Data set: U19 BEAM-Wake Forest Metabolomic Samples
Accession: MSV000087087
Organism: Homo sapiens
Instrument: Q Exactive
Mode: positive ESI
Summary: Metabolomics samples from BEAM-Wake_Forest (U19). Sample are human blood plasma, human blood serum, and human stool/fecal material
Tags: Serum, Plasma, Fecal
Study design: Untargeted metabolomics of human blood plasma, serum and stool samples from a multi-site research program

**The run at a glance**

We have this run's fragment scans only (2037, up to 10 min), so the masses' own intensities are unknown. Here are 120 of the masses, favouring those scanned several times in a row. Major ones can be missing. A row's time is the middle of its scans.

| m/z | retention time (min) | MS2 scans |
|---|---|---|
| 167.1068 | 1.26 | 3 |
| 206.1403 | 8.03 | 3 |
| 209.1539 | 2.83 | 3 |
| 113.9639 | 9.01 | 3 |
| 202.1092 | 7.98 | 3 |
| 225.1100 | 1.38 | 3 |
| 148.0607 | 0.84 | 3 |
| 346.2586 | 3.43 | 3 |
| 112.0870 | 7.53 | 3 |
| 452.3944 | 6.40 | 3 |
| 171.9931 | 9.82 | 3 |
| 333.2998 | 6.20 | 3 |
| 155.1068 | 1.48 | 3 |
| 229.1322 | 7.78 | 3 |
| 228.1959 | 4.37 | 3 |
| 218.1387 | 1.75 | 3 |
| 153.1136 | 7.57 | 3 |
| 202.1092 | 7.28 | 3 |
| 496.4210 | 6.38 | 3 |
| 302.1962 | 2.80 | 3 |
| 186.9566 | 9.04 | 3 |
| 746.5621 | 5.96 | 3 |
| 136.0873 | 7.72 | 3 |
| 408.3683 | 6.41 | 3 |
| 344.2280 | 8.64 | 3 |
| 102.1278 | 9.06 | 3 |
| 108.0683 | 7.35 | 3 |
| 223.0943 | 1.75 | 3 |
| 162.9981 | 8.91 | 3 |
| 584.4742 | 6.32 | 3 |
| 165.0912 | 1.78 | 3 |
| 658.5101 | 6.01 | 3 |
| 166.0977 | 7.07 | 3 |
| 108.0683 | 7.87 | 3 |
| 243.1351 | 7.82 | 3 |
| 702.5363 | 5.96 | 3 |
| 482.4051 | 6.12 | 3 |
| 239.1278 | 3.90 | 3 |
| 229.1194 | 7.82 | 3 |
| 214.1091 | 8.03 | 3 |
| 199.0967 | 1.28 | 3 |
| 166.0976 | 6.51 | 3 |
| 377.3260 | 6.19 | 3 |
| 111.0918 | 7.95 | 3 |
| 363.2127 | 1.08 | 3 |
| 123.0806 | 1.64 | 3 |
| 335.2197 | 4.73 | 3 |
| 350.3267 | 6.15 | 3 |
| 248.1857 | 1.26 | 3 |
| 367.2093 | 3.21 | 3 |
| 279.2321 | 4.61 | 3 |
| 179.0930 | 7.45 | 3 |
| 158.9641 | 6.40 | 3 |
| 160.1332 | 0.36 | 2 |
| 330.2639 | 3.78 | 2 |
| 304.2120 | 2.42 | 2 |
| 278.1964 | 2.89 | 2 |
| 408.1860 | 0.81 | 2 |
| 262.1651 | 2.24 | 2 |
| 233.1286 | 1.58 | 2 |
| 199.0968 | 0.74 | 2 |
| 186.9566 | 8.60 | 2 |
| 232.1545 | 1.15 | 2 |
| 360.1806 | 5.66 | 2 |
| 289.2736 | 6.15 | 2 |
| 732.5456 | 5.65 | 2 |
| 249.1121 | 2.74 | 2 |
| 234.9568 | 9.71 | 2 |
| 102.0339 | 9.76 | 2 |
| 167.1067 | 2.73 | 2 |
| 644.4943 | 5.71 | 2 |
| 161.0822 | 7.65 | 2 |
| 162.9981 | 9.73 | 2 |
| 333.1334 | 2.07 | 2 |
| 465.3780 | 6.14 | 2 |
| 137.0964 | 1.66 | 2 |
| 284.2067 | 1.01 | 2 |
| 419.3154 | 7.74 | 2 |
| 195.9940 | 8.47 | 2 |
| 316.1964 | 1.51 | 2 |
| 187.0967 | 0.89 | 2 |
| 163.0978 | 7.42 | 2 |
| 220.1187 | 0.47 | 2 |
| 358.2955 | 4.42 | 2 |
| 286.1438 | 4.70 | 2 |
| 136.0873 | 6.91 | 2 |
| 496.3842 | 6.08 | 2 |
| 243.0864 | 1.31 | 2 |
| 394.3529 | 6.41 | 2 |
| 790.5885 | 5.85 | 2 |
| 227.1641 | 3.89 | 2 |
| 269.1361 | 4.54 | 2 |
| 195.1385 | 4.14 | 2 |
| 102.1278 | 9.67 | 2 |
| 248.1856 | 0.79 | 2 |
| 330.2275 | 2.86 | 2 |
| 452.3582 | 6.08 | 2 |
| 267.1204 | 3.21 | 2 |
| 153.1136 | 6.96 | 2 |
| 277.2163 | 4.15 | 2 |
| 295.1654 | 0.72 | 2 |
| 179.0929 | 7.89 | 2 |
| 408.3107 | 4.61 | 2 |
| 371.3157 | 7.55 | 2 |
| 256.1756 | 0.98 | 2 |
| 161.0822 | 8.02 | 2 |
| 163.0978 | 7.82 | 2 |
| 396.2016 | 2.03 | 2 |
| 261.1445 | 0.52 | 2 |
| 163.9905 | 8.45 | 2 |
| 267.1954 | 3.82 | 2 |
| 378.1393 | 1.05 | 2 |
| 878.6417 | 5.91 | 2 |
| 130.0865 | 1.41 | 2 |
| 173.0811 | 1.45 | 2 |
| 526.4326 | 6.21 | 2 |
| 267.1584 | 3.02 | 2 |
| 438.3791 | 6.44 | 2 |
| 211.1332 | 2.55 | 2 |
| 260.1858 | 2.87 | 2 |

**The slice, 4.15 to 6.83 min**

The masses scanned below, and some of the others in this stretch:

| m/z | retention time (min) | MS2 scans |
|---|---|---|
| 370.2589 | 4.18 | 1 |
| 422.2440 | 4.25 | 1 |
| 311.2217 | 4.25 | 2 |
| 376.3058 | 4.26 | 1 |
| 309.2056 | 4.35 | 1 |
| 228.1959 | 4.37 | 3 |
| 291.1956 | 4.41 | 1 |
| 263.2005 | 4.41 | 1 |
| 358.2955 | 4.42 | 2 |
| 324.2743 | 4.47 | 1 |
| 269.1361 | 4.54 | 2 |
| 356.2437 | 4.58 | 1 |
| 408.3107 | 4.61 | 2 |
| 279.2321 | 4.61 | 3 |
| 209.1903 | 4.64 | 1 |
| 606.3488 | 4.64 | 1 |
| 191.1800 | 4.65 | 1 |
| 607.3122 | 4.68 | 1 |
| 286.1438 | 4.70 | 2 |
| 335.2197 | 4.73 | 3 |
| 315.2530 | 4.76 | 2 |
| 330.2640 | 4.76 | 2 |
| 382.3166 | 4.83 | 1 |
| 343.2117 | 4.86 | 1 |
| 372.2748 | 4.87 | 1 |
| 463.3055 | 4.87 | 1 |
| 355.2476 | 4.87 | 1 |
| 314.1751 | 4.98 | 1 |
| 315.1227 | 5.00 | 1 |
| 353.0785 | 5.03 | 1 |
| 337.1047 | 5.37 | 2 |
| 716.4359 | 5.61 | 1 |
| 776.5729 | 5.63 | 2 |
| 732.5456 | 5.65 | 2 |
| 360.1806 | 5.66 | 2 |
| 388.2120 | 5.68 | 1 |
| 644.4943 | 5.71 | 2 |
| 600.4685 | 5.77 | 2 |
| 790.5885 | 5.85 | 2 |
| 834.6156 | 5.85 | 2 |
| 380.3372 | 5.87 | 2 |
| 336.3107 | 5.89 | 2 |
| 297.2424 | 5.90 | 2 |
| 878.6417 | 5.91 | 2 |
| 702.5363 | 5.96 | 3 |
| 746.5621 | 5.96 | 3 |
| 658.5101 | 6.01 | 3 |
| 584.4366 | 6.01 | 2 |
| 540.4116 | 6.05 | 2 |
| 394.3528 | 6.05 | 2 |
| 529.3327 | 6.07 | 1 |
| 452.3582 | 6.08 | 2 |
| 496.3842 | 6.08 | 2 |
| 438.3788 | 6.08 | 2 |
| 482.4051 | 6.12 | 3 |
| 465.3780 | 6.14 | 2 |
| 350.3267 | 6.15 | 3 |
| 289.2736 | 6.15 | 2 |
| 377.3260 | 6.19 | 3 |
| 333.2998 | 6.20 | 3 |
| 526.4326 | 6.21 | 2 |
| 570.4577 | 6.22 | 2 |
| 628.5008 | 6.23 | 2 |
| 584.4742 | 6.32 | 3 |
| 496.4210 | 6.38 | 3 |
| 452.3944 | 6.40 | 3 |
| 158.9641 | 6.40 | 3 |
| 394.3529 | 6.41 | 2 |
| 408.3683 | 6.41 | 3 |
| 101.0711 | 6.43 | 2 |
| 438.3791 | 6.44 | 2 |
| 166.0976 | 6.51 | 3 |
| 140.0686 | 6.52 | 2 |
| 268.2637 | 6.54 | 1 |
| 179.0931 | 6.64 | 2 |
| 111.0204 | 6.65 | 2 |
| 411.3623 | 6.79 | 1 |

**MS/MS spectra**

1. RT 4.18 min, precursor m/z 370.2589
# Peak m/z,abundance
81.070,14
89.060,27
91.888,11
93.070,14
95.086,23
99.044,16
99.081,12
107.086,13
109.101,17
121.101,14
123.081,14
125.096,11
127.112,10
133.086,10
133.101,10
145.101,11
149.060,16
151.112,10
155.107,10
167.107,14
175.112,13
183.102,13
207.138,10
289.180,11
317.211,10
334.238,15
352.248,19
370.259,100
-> The ion is C20H36NO5+. Estimated probability 0.99.
Fragment ions:
- 370.259 C20H36NO5+ (precursor)
- 352.248 C20H34NO4+
- 334.238 C20H32NO3+
- 317.211 C20H29O3+
- 289.180 C18H25O3+
- 207.138 C13H19O2+
- 183.102 C10H15O3+
- 175.112 C12H15O+
- 167.107 C10H15O2+
- 155.107 C9H15O2+
- 151.112 C10H15O+
- 149.060 C9H9O2+
- 145.101 C11H13+
- 133.101 C10H13+
- 127.112 C8H15O+
- 125.096 C8H13O+
- 123.081 C8H11O+
- 121.101 C9H13+
- 109.101 C8H13+
- 107.086 C8H11+
- 99.081 C6H11O+
- 99.044 C5H7O2+
- 95.086 C7H11+
- 93.070 C7H9+
- 81.070 C6H9+

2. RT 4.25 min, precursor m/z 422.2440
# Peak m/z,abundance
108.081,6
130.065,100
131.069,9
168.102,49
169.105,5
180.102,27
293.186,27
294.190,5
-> Ion C25H32N3O3+, likely [M+H]+ of C25H31N3O3; structure open. Estimated probability 0.90.
Fragment ions:
- 293.186 C16H25N2O3+
- 180.102 C10H14NO2+
- 168.102 C9H14NO2+
- 130.065 C9H8N+
- 108.081 C7H10N+

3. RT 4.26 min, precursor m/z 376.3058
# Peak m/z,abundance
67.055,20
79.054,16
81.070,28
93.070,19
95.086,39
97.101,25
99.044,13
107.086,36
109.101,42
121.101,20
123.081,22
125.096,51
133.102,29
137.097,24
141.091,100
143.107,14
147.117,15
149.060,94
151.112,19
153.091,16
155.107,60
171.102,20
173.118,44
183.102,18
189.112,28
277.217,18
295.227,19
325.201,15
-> Ion C20H42NO5+, likely [M+NH4]+ of C20H38O5; structure open. Estimated probability 0.94. Likely class: Fatty Acyls.
Fragment ions:
- 295.227 C18H31O3+
- 277.217 C18H29O2+
- 189.112 C9H17O4+
- 183.102 C10H15O3+
- 173.118 C9H17O3+
- 171.102 C9H15O3+
- 155.107 C9H15O2+
- 153.091 C9H13O2+
- 151.112 C10H15O+
- 149.060 C9H9O2+
- 147.117 C11H15+
- 143.107 C8H15O2+
- 141.091 C8H13O2+
- 137.097 C9H13O+
- 133.102 C10H13+
- 125.096 C8H13O+
- 123.081 C8H11O+
- 121.101 C9H13+
- 109.101 C8H13+
- 107.086 C8H11+
- 99.044 C5H7O2+
- 97.101 C7H13+
- 95.086 C7H11+
- 93.070 C7H9+
- 81.070 C6H9+
- 79.054 C6H7+
- 67.055 C5H7+

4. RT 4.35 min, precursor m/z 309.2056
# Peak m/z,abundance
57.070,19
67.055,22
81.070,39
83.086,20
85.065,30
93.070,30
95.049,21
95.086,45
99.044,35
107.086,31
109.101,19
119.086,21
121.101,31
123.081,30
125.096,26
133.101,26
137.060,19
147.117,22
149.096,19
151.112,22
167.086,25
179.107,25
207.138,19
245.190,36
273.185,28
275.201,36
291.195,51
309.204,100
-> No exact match. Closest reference: FA 18:3;O2 ([M+H-H2O]+ 293.2111), shifted by +15.9949 (+O). Ion formula C18H29O4+. Treat the relationship as a lead only.
Fragment ions:
- 309.204 C18H29O4+ (precursor)
- 291.195 C18H27O3+
- 179.107 C11H15O2+
- 151.112 C10H15O+
- 149.096 C10H13O+
- 147.117 C11H15+
- 137.060 C8H9O2+
- 133.101 C10H13+
- 125.096 C8H13O+
- 123.081 C8H11O+
- 121.101 C9H13+
- 119.086 C9H11+
- 109.101 C8H13+
- 107.086 C8H11+
- 99.044 C5H7O2+
- 95.086 C7H11+
- 95.049 C6H7O+
- 93.070 C7H9+
- 85.065 C5H9O+
- 83.086 C6H11+
- 81.070 C6H9+
- 67.055 C5H7+

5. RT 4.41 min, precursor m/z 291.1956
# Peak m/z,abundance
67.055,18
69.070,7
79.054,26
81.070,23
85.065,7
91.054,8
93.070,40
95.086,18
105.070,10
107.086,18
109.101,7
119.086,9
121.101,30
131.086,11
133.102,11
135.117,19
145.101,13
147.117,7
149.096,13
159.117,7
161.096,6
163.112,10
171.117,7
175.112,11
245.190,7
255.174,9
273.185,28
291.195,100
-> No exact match. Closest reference: FA 18:4 ([M+H]+ 277.2162), shifted by +13.9793 (+O -H2). That gives C18H26O3 ([M+H]+). Most simply CH2 oxidized to a carbonyl, position undetermined. The formula is firmer than the structure.
Fragment ions:
- 291.195 C18H27O3+ (precursor)
- 273.185 C18H25O2+
- 175.112 C12H15O+
- 171.117 C13H15+
- 163.112 C11H15O+
- 161.096 C11H13O+
- 149.096 C10H13O+
- 147.117 C11H15+
- 145.101 C11H13+
- 135.117 C10H15+
- 133.102 C10H13+
- 131.086 C10H11+
- 121.101 C9H13+
- 119.086 C9H11+
- 109.101 C8H13+
- 107.086 C8H11+
- 105.070 C8H9+
- 95.086 C7H11+
- 93.070 C7H9+
- 91.054 C7H7+
- 85.065 C5H9O+
- 81.070 C6H9+
- 79.054 C6H7+
- 69.070 C5H9+
- 67.055 C5H7+

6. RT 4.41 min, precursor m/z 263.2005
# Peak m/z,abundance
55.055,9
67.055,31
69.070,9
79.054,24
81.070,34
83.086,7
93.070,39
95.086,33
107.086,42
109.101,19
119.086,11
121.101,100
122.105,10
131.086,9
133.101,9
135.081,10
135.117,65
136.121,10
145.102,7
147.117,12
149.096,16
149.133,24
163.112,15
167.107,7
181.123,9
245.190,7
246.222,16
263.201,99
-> The ion is C17H27O2+. Estimated probability 1.00.
Fragment ions:
- 263.201 C17H27O2+ (precursor)
- 245.190 C17H25O+
- 181.123 C11H17O2+
- 167.107 C10H15O2+
- 163.112 C11H15O+
- 149.133 C11H17+
- 149.096 C10H13O+
- 147.117 C11H15+
- 145.102 C11H13+
- 135.117 C10H15+
- 135.081 C9H11O+
- 133.101 C10H13+
- 131.086 C10H11+
- 121.101 C9H13+
- 119.086 C9H11+
- 109.101 C8H13+
- 107.086 C8H11+
- 95.086 C7H11+
- 93.070 C7H9+
- 83.086 C6H11+
- 81.070 C6H9+
- 79.054 C6H7+
- 69.070 C5H9+
- 67.055 C5H7+
- 55.055 C4H7+

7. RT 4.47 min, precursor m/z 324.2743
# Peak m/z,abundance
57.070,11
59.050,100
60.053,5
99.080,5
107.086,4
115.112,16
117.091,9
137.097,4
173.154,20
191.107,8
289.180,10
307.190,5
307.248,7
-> Ion C16H38NO5+, likely [M+NH4]+ of C16H34O5; structure open. Estimated probability 0.96. Likely class: Organooxygen compounds.
Fragment ions:
- 307.248 C16H35O5+
- 173.154 C10H21O2+
- 137.097 C9H13O+
- 117.091 C6H13O2+
- 115.112 C7H15O+
- 107.086 C8H11+
- 99.080 C6H11O+
- 59.050 C3H7O+
- 57.070 C4H9+

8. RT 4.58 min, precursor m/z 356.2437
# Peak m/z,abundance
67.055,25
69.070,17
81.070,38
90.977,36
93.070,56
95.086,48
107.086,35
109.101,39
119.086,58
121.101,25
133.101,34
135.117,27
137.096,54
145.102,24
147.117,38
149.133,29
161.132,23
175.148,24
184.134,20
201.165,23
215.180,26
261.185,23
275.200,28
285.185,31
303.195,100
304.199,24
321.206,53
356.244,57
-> Ion formula probably C19H34NO5+. Estimated probability 0.63.
Fragment ions:
- 356.244 C19H34NO5+ (precursor)
- 321.206 C19H29O4+
- 303.195 C19H27O3+
- 285.185 C19H25O2+
- 275.200 C18H27O2+
- 261.185 C17H25O2+
- 215.180 C16H23+
- 184.134 C10H18NO2+
- 175.148 C13H19+
- 161.132 C12H17+
- 149.133 C11H17+
- 147.117 C11H15+
- 145.102 C11H13+
- 137.096 C9H13O+
- 135.117 C10H15+
- 133.101 C10H13+
- 121.101 C9H13+
- 119.086 C9H11+
- 109.101 C8H13+
- 107.086 C8H11+
- 95.086 C7H11+
- 93.070 C7H9+
- 81.070 C6H9+
- 69.070 C5H9+
- 67.055 C5H7+

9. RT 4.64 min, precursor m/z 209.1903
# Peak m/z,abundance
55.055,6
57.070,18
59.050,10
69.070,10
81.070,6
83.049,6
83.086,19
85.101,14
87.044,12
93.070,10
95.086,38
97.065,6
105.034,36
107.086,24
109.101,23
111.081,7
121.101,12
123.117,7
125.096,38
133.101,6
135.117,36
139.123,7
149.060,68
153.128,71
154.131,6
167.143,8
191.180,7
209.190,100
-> The ion is C14H25O+. Estimated probability 1.00.
Fragment ions:
- 209.190 C14H25O+ (precursor)
- 191.180 C14H23+
- 167.143 C11H19O+
- 153.128 C10H17O+
- 135.117 C10H15+
- 125.096 C8H13O+
- 123.117 C9H15+
- 121.101 C9H13+
- 111.081 C7H11O+
- 109.101 C8H13+
- 107.086 C8H11+
- 97.065 C6H9O+
- 95.086 C7H11+
- 93.070 C7H9+
- 85.101 C6H13+
- 83.086 C6H11+
- 83.049 C5H7O+
- 81.070 C6H9+
- 69.070 C5H9+
- 59.050 C3H7O+
- 57.070 C4H9+
- 55.055 C4H7+

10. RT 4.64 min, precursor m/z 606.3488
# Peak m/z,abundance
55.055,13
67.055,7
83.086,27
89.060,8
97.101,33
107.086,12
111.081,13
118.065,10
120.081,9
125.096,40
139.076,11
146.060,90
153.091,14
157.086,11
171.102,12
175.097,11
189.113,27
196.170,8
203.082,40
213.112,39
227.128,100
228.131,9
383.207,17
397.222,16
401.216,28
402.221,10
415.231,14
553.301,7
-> The ion is C29H52NO12+. Estimated probability 0.98. Likely class: Glycerolipids.
Fragment ions:
- 553.301 C29H45O10+
- 397.222 C21H33O7+
- 383.207 C20H31O7+
- 227.128 C12H19O4+
- 213.112 C11H17O4+
- 196.170 C12H22NO+
- 189.113 C9H17O4+
- 175.097 C8H15O4+
- 171.102 C9H15O3+
- 157.086 C8H13O3+
- 153.091 C9H13O2+
- 139.076 C8H11O2+
- 125.096 C8H13O+
- 111.081 C7H11O+
- 107.086 C8H11+
- 97.101 C7H13+
- 89.060 C4H9O2+
- 83.086 C6H11+
- 67.055 C5H7+
- 55.055 C4H7+

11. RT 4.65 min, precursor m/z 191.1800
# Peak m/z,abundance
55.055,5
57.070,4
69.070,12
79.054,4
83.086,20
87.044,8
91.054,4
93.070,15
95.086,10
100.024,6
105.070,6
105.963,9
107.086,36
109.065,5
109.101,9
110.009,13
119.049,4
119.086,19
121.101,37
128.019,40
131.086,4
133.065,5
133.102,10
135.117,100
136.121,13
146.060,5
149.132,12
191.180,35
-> The ion is C14H23+. Estimated probability 1.00.
Fragment ions:
- 191.180 C14H23+ (precursor)
- 149.132 C11H17+
- 135.117 C10H15+
- 133.102 C10H13+
- 121.101 C9H13+
- 119.086 C9H11+
- 109.101 C8H13+
- 107.086 C8H11+
- 105.070 C8H9+
- 95.086 C7H11+
- 93.070 C7H9+
- 91.054 C7H7+
- 83.086 C6H11+
- 79.054 C6H7+
- 69.070 C5H9+
- 57.070 C4H9+
- 55.055 C4H7+

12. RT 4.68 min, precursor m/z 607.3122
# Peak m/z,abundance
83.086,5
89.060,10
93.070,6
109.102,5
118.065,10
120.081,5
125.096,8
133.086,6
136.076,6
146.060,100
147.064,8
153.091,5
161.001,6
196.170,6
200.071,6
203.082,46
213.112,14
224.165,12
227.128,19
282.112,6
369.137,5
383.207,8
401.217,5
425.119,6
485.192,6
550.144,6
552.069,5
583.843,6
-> Low-mass fragments fit 153.091 C9H13O2+, 136.076 C8H10NO+, 133.086 C6H13O3+, 125.096 C8H13O+, 120.081 C8H10N+, 118.065 C8H8N+, 109.102 C8H13+, 93.070 C7H9+, 89.060 C4H9O2+, 83.086 C6H11+.

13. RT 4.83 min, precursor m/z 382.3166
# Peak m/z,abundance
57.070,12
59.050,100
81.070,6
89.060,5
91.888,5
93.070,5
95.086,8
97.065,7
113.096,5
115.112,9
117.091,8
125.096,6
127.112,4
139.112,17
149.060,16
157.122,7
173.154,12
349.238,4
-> Ion C19H44NO6+, likely [M+NH4]+ of C19H40O6; structure open. Estimated probability 0.92. Likely class: Organooxygen compounds.
Fragment ions:
- 173.154 C10H21O2+
- 157.122 C9H17O2+
- 139.112 C9H15O+
- 127.112 C8H15O+
- 125.096 C8H13O+
- 117.091 C6H13O2+
- 115.112 C7H15O+
- 113.096 C7H13O+
- 97.065 C6H9O+
- 95.086 C7H11+
- 93.070 C7H9+
- 89.060 C4H9O2+
- 81.070 C6H9+
- 59.050 C3H7O+
- 57.070 C4H9+
Candidates for C19H40O6 [M+NH4]+, with the chance of each:
- 5,8,11,14-tetramethyl-4,7,10,13,16-pentaoxaicosan-2-ol, CCCCOCC(C)OCC(C)OCC(C)OCC(C)OCC(C)O: 15%
- CCCCOC(C)COC(C)COC(C)COC(C)COC(C)CO: 14%
- CC(C)COC(C)COC(C)COC(C)COC(C)COC(C)CO: 4%
- not listed: 67%

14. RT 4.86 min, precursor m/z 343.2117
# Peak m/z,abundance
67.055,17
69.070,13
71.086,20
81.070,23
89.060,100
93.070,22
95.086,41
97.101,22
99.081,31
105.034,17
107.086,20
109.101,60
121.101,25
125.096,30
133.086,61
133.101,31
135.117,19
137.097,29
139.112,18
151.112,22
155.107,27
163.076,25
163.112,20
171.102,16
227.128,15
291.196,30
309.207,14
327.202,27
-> Ion C18H31O6+, likely [M+H]+ of C18H30O6; structure open. Estimated probability 0.91.
Fragment ions:
- 227.128 C12H19O4+
- 171.102 C9H15O3+
- 163.112 C11H15O+
- 163.076 C10H11O2+
- 155.107 C9H15O2+
- 151.112 C10H15O+
- 139.112 C9H15O+
- 137.097 C9H13O+
- 135.117 C10H15+
- 133.101 C10H13+
- 133.086 C6H13O3+
- 125.096 C8H13O+
- 121.101 C9H13+
- 109.101 C8H13+
- 107.086 C8H11+
- 105.034 C7H5O+
- 99.081 C6H11O+
- 97.101 C7H13+
- 95.086 C7H11+
- 93.070 C7H9+
- 89.060 C4H9O2+
- 81.070 C6H9+
- 71.086 C5H11+
- 69.070 C5H9+
- 67.055 C5H7+

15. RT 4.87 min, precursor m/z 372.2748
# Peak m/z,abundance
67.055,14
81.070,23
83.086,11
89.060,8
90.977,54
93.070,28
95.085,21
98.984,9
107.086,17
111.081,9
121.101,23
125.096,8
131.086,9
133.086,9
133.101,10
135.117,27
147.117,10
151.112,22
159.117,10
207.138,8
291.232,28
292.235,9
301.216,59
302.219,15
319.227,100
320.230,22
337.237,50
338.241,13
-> Ion C20H38NO5+, likely [M+NH4]+ of C20H34O5; structure open. Estimated probability 0.97.
Fragment ions:
- 337.237 C20H33O4+
- 319.227 C20H31O3+
- 301.216 C20H29O2+
- 291.232 C19H31O2+
- 159.117 C12H15+
- 151.112 C10H15O+
- 147.117 C11H15+
- 135.117 C10H15+
- 133.101 C10H13+
- 131.086 C10H11+
- 125.096 C8H13O+
- 121.101 C9H13+
- 111.081 C7H11O+
- 107.086 C8H11+
- 95.085 C7H11+
- 93.070 C7H9+
- 83.086 C6H11+
- 81.070 C6H9+
- 67.055 C5H7+

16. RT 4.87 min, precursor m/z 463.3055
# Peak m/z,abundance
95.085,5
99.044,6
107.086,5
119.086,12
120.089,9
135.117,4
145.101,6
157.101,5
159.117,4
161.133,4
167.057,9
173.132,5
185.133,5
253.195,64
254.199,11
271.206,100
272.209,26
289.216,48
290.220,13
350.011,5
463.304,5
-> Ion C27H43O6+, likely [M+H]+ of C27H42O6; structure open. Estimated probability 0.95. Likely class: Steroids and steroid derivatives.
Fragment ions:
- 463.304 C27H43O6+ (precursor)
- 289.216 C19H29O2+
- 271.206 C19H27O+
- 253.195 C19H25+
- 185.133 C14H17+
- 173.132 C13H17+
- 161.133 C12H17+
- 159.117 C12H15+
- 157.101 C12H13+
- 145.101 C11H13+
- 135.117 C10H15+
- 119.086 C9H11+
- 107.086 C8H11+
- 99.044 C5H7O2+
- 95.085 C7H11+

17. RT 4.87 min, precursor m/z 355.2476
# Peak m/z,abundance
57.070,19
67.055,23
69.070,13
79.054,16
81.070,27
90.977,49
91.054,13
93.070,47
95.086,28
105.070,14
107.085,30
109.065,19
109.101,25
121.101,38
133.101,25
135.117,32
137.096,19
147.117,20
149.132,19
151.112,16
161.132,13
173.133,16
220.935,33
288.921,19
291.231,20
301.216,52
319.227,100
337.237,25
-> Appears at about the same time as scan 15, and the two masses fit one molecule, C20H34O5, as [M+NH4]+ there and [M+H]+ here. The ion is then C20H35O5+.
Fragment ions:
- 337.237 C20H33O4+
- 319.227 C20H31O3+
- 301.216 C20H29O2+
- 291.231 C19H31O2+
- 173.133 C13H17+
- 161.132 C12H17+
- 151.112 C10H15O+
- 149.132 C11H17+
- 147.117 C11H15+
- 137.096 C9H13O+
- 135.117 C10H15+
- 133.101 C10H13+
- 121.101 C9H13+
- 109.101 C8H13+
- 109.065 C7H9O+
- 107.085 C8H11+
- 105.070 C8H9+
- 95.086 C7H11+
- 93.070 C7H9+
- 91.054 C7H7+
- 81.070 C6H9+
- 79.054 C6H7+
- 69.070 C5H9+
- 67.055 C5H7+
- 57.070 C4H9+

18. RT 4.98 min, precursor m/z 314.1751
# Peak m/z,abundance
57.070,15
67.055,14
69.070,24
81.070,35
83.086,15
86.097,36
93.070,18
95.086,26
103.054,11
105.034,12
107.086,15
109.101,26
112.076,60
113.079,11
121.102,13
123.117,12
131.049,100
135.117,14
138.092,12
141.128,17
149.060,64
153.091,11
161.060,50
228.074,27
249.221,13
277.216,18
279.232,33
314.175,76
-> The ion is C19H24NO3+. Estimated probability 0.98.
Fragment ions:
- 314.175 C19H24NO3+ (precursor)
- 161.060 C10H9O2+
- 153.091 C9H13O2+
- 149.060 C9H9O2+
- 141.128 C9H17O+
- 138.092 C8H12NO+
- 135.117 C10H15+
- 131.049 C9H7O+
- 123.117 C9H15+
- 121.102 C9H13+
- 112.076 C6H10NO+
- 109.101 C8H13+
- 107.086 C8H11+
- 105.034 C7H5O+
- 103.054 C8H7+
- 95.086 C7H11+
- 93.070 C7H9+
- 86.097 C5H12N+
- 83.086 C6H11+
- 81.070 C6H9+
- 69.070 C5H9+
- 67.055 C5H7+
- 57.070 C4H9+

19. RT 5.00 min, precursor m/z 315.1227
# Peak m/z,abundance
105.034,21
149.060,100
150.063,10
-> [M+H]+ of C18H18O5, probably Diethylene glycol dibenzoate, O=C(OCCOCCOC(=O)c1ccccc1)c1ccccc1. Estimated probability 0.84.
Fragment ions:
- 149.060 C9H9O2+ (*CCOC(=O)c1ccccc1)
- 105.034 C7H5O+ benzoyl
Candidates for C18H18O5 [M+H]+, with the chance of each:
- Diethylene glycol dibenzoate, O=C(OCCOCCOC(=O)c1ccccc1)c1ccccc1: 84%
- not listed: 16%

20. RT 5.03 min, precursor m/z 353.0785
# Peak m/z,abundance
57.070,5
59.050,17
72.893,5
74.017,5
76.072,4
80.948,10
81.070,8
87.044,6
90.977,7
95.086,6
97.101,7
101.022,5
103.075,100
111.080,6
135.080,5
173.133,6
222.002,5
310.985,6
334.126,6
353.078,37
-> Comes out with scan 19, and the two masses fit one molecule, C18H18O5, as [M+H]+ there and [M+K]+ here. Without that clue: Low-mass fragments fit 173.133 C13H17+, 135.080 C9H11O+, 111.080 C7H11O+, 103.075 C5H11O2+, 97.101 C7H13+, 95.086 C7H11+, 87.044 C4H7O2+, 81.070 C6H9+, 59.050 C3H7O+, 57.070 C4H9+. Formula candidates: C16H18O7P+ 0.29.

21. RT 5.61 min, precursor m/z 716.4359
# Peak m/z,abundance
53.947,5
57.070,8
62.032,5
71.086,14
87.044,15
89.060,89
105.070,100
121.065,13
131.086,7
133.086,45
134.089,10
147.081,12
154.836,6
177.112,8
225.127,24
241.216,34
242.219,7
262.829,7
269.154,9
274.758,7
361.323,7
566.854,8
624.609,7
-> Ion formula probably C40H62NO10+. Estimated probability 0.57.
Fragment ions:
- 269.154 C18H21O2+
- 241.216 C15H29O2+
- 225.127 C16H17O+
- 147.081 C10H11O+
- 131.086 C10H11+
- 121.065 C8H9O+
- 105.070 C8H9+
- 87.044 C4H7O2+
- 71.086 C5H11+
- 57.070 C4H9+

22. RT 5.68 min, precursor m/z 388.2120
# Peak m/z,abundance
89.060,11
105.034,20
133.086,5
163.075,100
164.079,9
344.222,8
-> Ion C22H30NO5+, likely [M+NH4]+ of C22H26O5; structure open. Estimated probability 0.95.
Fragment ions:
- 344.222 C21H30NO3+
- 163.075 C10H11O2+
- 105.034 C7H5O+

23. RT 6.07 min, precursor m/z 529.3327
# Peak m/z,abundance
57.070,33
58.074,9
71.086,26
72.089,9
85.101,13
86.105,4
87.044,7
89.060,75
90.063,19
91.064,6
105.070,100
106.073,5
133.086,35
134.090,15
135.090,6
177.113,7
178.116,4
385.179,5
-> Low-mass fragments fit 133.086 C6H13O3+, 105.070 C8H9+, 89.060 C4H9O2+, 87.044 C4H7O2+, 85.101 C6H13+, 71.086 C5H11+, 57.070 C4H9+. Possible markers: 133.086 (polyethylene glycol unit), 89.060 (polyethylene glycol unit).

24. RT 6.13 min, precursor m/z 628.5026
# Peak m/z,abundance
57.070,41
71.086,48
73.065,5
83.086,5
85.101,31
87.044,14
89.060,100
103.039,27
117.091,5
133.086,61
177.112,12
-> Ion C32H70NO10+, likely [M+NH4]+ of C32H66O10; structure open. Estimated probability 0.97. Likely class: Organooxygen compounds.
Fragment ions:
- 177.112 C8H17O4+
- 133.086 C6H13O3+
- 117.091 C6H13O2+
- 103.039 C4H7O3+
- 89.060 C4H9O2+
- 87.044 C4H7O2+
- 85.101 C6H13+
- 83.086 C6H11+
- 73.065 C4H9O+
- 71.086 C5H11+
- 57.070 C4H9+
Candidates for C32H66O10 [M+NH4]+, with the chance of each:
- CCCCCCCCCCCCCCOCCOCCOCCOCCOCCOCCOCCOCCOCCO: 50%
- not listed: 50%

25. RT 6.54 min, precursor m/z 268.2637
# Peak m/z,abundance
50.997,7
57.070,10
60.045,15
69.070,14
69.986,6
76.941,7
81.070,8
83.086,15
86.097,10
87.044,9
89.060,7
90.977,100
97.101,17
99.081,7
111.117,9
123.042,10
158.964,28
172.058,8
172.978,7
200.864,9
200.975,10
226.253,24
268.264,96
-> Ion formula probably C17H34NO+. This scan alone may not settle the call.

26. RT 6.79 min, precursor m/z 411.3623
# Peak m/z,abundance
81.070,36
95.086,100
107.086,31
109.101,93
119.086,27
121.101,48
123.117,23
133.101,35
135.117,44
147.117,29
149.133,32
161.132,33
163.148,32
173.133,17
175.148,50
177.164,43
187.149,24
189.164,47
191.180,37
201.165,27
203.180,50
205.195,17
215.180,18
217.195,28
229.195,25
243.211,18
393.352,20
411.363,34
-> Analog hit: Katonic acid methyl ester | COC(=O)C1(C)CCC2(C)CCC3(C)C(=CCC4C5(C)CCC(O)C(C)(C)C5CCC43C)C2C1 | [M+H-H2O]+ | delta -42.0106 | -C2H2O. Ion formula C29H47O+. The formula is firmer than the structure.
Fragment ions:
- 411.363 C29H47O+ (precursor)
- 393.352 C29H45+
- 243.211 C18H27+
- 217.195 C16H25+
- 215.180 C16H23+
- 205.195 C15H25+
- 203.180 C15H23+
- 201.165 C15H21+
- 191.180 C14H23+
- 189.164 C14H21+
- 187.149 C14H19+
- 177.164 C13H21+
- 175.148 C13H19+
- 173.133 C13H17+
- 163.148 C12H19+
- 161.132 C12H17+
- 149.133 C11H17+
- 147.117 C11H15+
- 135.117 C10H15+
- 133.101 C10H13+
- 123.117 C9H15+
- 121.101 C9H13+
- 119.086 C9H11+
- 109.101 C8H13+
- 107.086 C8H11+
- 95.086 C7H11+
- 81.070 C6H9+

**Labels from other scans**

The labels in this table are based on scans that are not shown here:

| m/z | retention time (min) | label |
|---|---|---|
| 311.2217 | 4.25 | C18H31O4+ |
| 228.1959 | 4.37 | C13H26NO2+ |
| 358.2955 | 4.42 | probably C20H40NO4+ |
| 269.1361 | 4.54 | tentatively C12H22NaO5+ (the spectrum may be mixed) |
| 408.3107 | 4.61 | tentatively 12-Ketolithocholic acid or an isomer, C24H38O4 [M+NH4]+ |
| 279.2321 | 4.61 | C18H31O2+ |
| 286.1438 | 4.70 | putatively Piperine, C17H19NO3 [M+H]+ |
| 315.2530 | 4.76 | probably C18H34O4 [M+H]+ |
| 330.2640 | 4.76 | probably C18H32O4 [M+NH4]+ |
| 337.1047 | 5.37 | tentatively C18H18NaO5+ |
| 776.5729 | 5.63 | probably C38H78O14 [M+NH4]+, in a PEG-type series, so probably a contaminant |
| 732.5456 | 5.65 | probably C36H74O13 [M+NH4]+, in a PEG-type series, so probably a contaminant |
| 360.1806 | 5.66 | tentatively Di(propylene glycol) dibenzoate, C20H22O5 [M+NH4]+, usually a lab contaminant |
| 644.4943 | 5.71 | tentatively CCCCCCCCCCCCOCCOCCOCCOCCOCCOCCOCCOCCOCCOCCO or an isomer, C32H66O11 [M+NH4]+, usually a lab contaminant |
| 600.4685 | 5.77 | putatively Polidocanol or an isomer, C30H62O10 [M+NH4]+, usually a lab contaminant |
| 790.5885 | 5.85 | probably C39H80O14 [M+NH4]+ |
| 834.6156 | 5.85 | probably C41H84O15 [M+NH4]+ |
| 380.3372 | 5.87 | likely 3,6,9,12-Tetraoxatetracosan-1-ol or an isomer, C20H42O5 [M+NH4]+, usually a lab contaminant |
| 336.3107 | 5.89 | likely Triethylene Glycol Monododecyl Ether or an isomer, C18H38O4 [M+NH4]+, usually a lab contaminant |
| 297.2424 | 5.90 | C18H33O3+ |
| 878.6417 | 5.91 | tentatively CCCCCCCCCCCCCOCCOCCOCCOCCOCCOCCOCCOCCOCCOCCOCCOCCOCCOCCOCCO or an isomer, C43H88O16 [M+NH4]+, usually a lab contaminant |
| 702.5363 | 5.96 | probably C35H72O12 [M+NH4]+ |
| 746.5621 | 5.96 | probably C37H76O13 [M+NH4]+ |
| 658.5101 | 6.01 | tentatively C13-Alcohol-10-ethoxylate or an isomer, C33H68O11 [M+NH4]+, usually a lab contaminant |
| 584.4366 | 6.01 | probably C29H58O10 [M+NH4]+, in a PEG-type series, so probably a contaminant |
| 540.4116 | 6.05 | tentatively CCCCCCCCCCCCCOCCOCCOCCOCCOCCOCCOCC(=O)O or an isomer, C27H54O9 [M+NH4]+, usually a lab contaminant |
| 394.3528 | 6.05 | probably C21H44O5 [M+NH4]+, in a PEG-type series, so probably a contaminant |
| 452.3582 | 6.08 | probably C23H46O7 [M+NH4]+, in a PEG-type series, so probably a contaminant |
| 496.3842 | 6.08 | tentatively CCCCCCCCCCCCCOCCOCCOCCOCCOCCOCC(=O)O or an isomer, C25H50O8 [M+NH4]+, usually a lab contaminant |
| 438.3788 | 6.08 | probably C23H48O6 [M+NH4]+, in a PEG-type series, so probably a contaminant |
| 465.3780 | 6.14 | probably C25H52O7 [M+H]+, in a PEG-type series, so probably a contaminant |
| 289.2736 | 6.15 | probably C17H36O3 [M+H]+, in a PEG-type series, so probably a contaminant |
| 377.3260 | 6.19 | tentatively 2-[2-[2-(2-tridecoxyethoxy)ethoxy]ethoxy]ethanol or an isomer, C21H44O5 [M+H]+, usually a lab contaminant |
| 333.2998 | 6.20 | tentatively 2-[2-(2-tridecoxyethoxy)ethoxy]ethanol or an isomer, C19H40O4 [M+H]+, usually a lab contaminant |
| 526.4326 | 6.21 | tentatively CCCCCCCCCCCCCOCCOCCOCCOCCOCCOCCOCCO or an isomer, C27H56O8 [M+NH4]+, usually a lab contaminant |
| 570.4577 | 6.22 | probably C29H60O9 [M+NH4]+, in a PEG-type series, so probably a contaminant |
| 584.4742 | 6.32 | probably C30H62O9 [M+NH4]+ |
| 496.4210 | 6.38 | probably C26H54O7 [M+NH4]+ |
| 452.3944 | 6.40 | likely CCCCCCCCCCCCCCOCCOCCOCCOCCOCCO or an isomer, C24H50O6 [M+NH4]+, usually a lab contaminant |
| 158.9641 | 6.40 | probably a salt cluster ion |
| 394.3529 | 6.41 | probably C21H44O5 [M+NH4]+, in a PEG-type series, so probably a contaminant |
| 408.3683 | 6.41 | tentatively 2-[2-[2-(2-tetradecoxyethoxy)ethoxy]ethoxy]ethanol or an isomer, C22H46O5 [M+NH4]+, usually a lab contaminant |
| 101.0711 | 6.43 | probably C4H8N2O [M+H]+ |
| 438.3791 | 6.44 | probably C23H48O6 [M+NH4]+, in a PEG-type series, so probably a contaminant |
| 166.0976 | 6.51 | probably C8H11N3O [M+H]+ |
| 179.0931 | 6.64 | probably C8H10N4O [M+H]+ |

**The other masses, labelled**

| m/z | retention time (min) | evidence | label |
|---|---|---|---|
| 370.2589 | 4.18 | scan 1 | C20H36NO5+ |
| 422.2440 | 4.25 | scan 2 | probably C25H31N3O3 [M+H]+ |
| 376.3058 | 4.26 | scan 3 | probably C20H38O5 [M+NH4]+ |
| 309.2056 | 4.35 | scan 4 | C18H29O4+ |
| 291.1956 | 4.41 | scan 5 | probably C18H26O3 [M+H]+ |
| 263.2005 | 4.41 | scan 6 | C17H27O2+ |
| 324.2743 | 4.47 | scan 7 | probably C16H34O5 [M+NH4]+ |
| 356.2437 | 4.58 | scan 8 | tentatively C19H34NO5+ |
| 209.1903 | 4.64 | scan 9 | C14H25O+ |
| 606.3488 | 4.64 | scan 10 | C29H52NO12+ |
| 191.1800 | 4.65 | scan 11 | C14H23+ |
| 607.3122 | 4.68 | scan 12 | unassigned |
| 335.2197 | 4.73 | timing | probably [M+Na]+ of the molecule that gives 330.2640 (C18H32O4) |
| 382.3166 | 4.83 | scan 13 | probably C19H40O6 [M+NH4]+ |
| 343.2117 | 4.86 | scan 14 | probably C18H30O6 [M+H]+ |
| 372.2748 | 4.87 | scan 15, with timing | probably [M+NH4]+ of the molecule that gives 355.2476 (C20H34O5) |
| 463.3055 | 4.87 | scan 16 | probably C27H42O6 [M+H]+ |
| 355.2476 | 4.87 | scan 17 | probably C20H34O5 [M+H]+ |
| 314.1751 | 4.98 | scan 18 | C19H24NO3+ |
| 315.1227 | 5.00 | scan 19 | likely Diethylene glycol dibenzoate, C18H18O5 [M+H]+, usually a lab contaminant |
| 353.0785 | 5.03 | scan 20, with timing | probably [M+K]+ of the molecule that gives 315.1227 (likely Diethylene glycol dibenzoate), usually a lab contaminant |
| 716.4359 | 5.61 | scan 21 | tentatively C40H62NO10+ |
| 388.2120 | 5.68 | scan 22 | probably C22H26O5 [M+NH4]+ |
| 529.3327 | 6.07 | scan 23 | unassigned |
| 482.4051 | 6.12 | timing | probably [M+NH4]+ of the molecule that gives 465.3780 (C25H52O7), in a PEG-type series, so probably a contaminant |
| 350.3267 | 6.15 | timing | probably [M+NH4]+ of the molecule that gives 333.2998 (tentatively 2-[2-(2-tridecoxyethoxy)ethoxy]ethanol or an isomer), usually a lab contaminant |
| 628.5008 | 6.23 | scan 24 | probably C32H66O10 [M+NH4]+ |
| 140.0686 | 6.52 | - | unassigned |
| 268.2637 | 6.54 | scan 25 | tentatively C17H34NO+ |
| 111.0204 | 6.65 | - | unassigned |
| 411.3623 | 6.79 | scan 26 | C29H47O+ |

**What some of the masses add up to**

- At 4.76 min, 2 masses probably come from one molecule, C18H32O4: 330.2640 [M+NH4]+ and 335.2197 [M+Na]+.
- At 4.87 min, 2 masses probably come from one molecule, C20H34O5: 355.2476 [M+H]+ and 372.2748 [M+NH4]+.
- At 5.00 min, 2 masses probably come from one molecule, likely Diethylene glycol dibenzoate (C18H18O5), usually a lab contaminant: 315.1227 [M+H]+ and 353.0785 [M+K]+.
- At 6.14 min, 2 masses probably come from one molecule, C25H52O7, in a PEG-type series, so probably a contaminant: 465.3780 [M+H]+ and 482.4051 [M+NH4]+.
- At 6.20 min, 2 masses probably come from one molecule, tentatively 2-[2-(2-tridecoxyethoxy)ethoxy]ethanol or an isomer (C19H40O4), usually a lab contaminant: 333.2998 [M+H]+ and 350.3267 [M+NH4]+.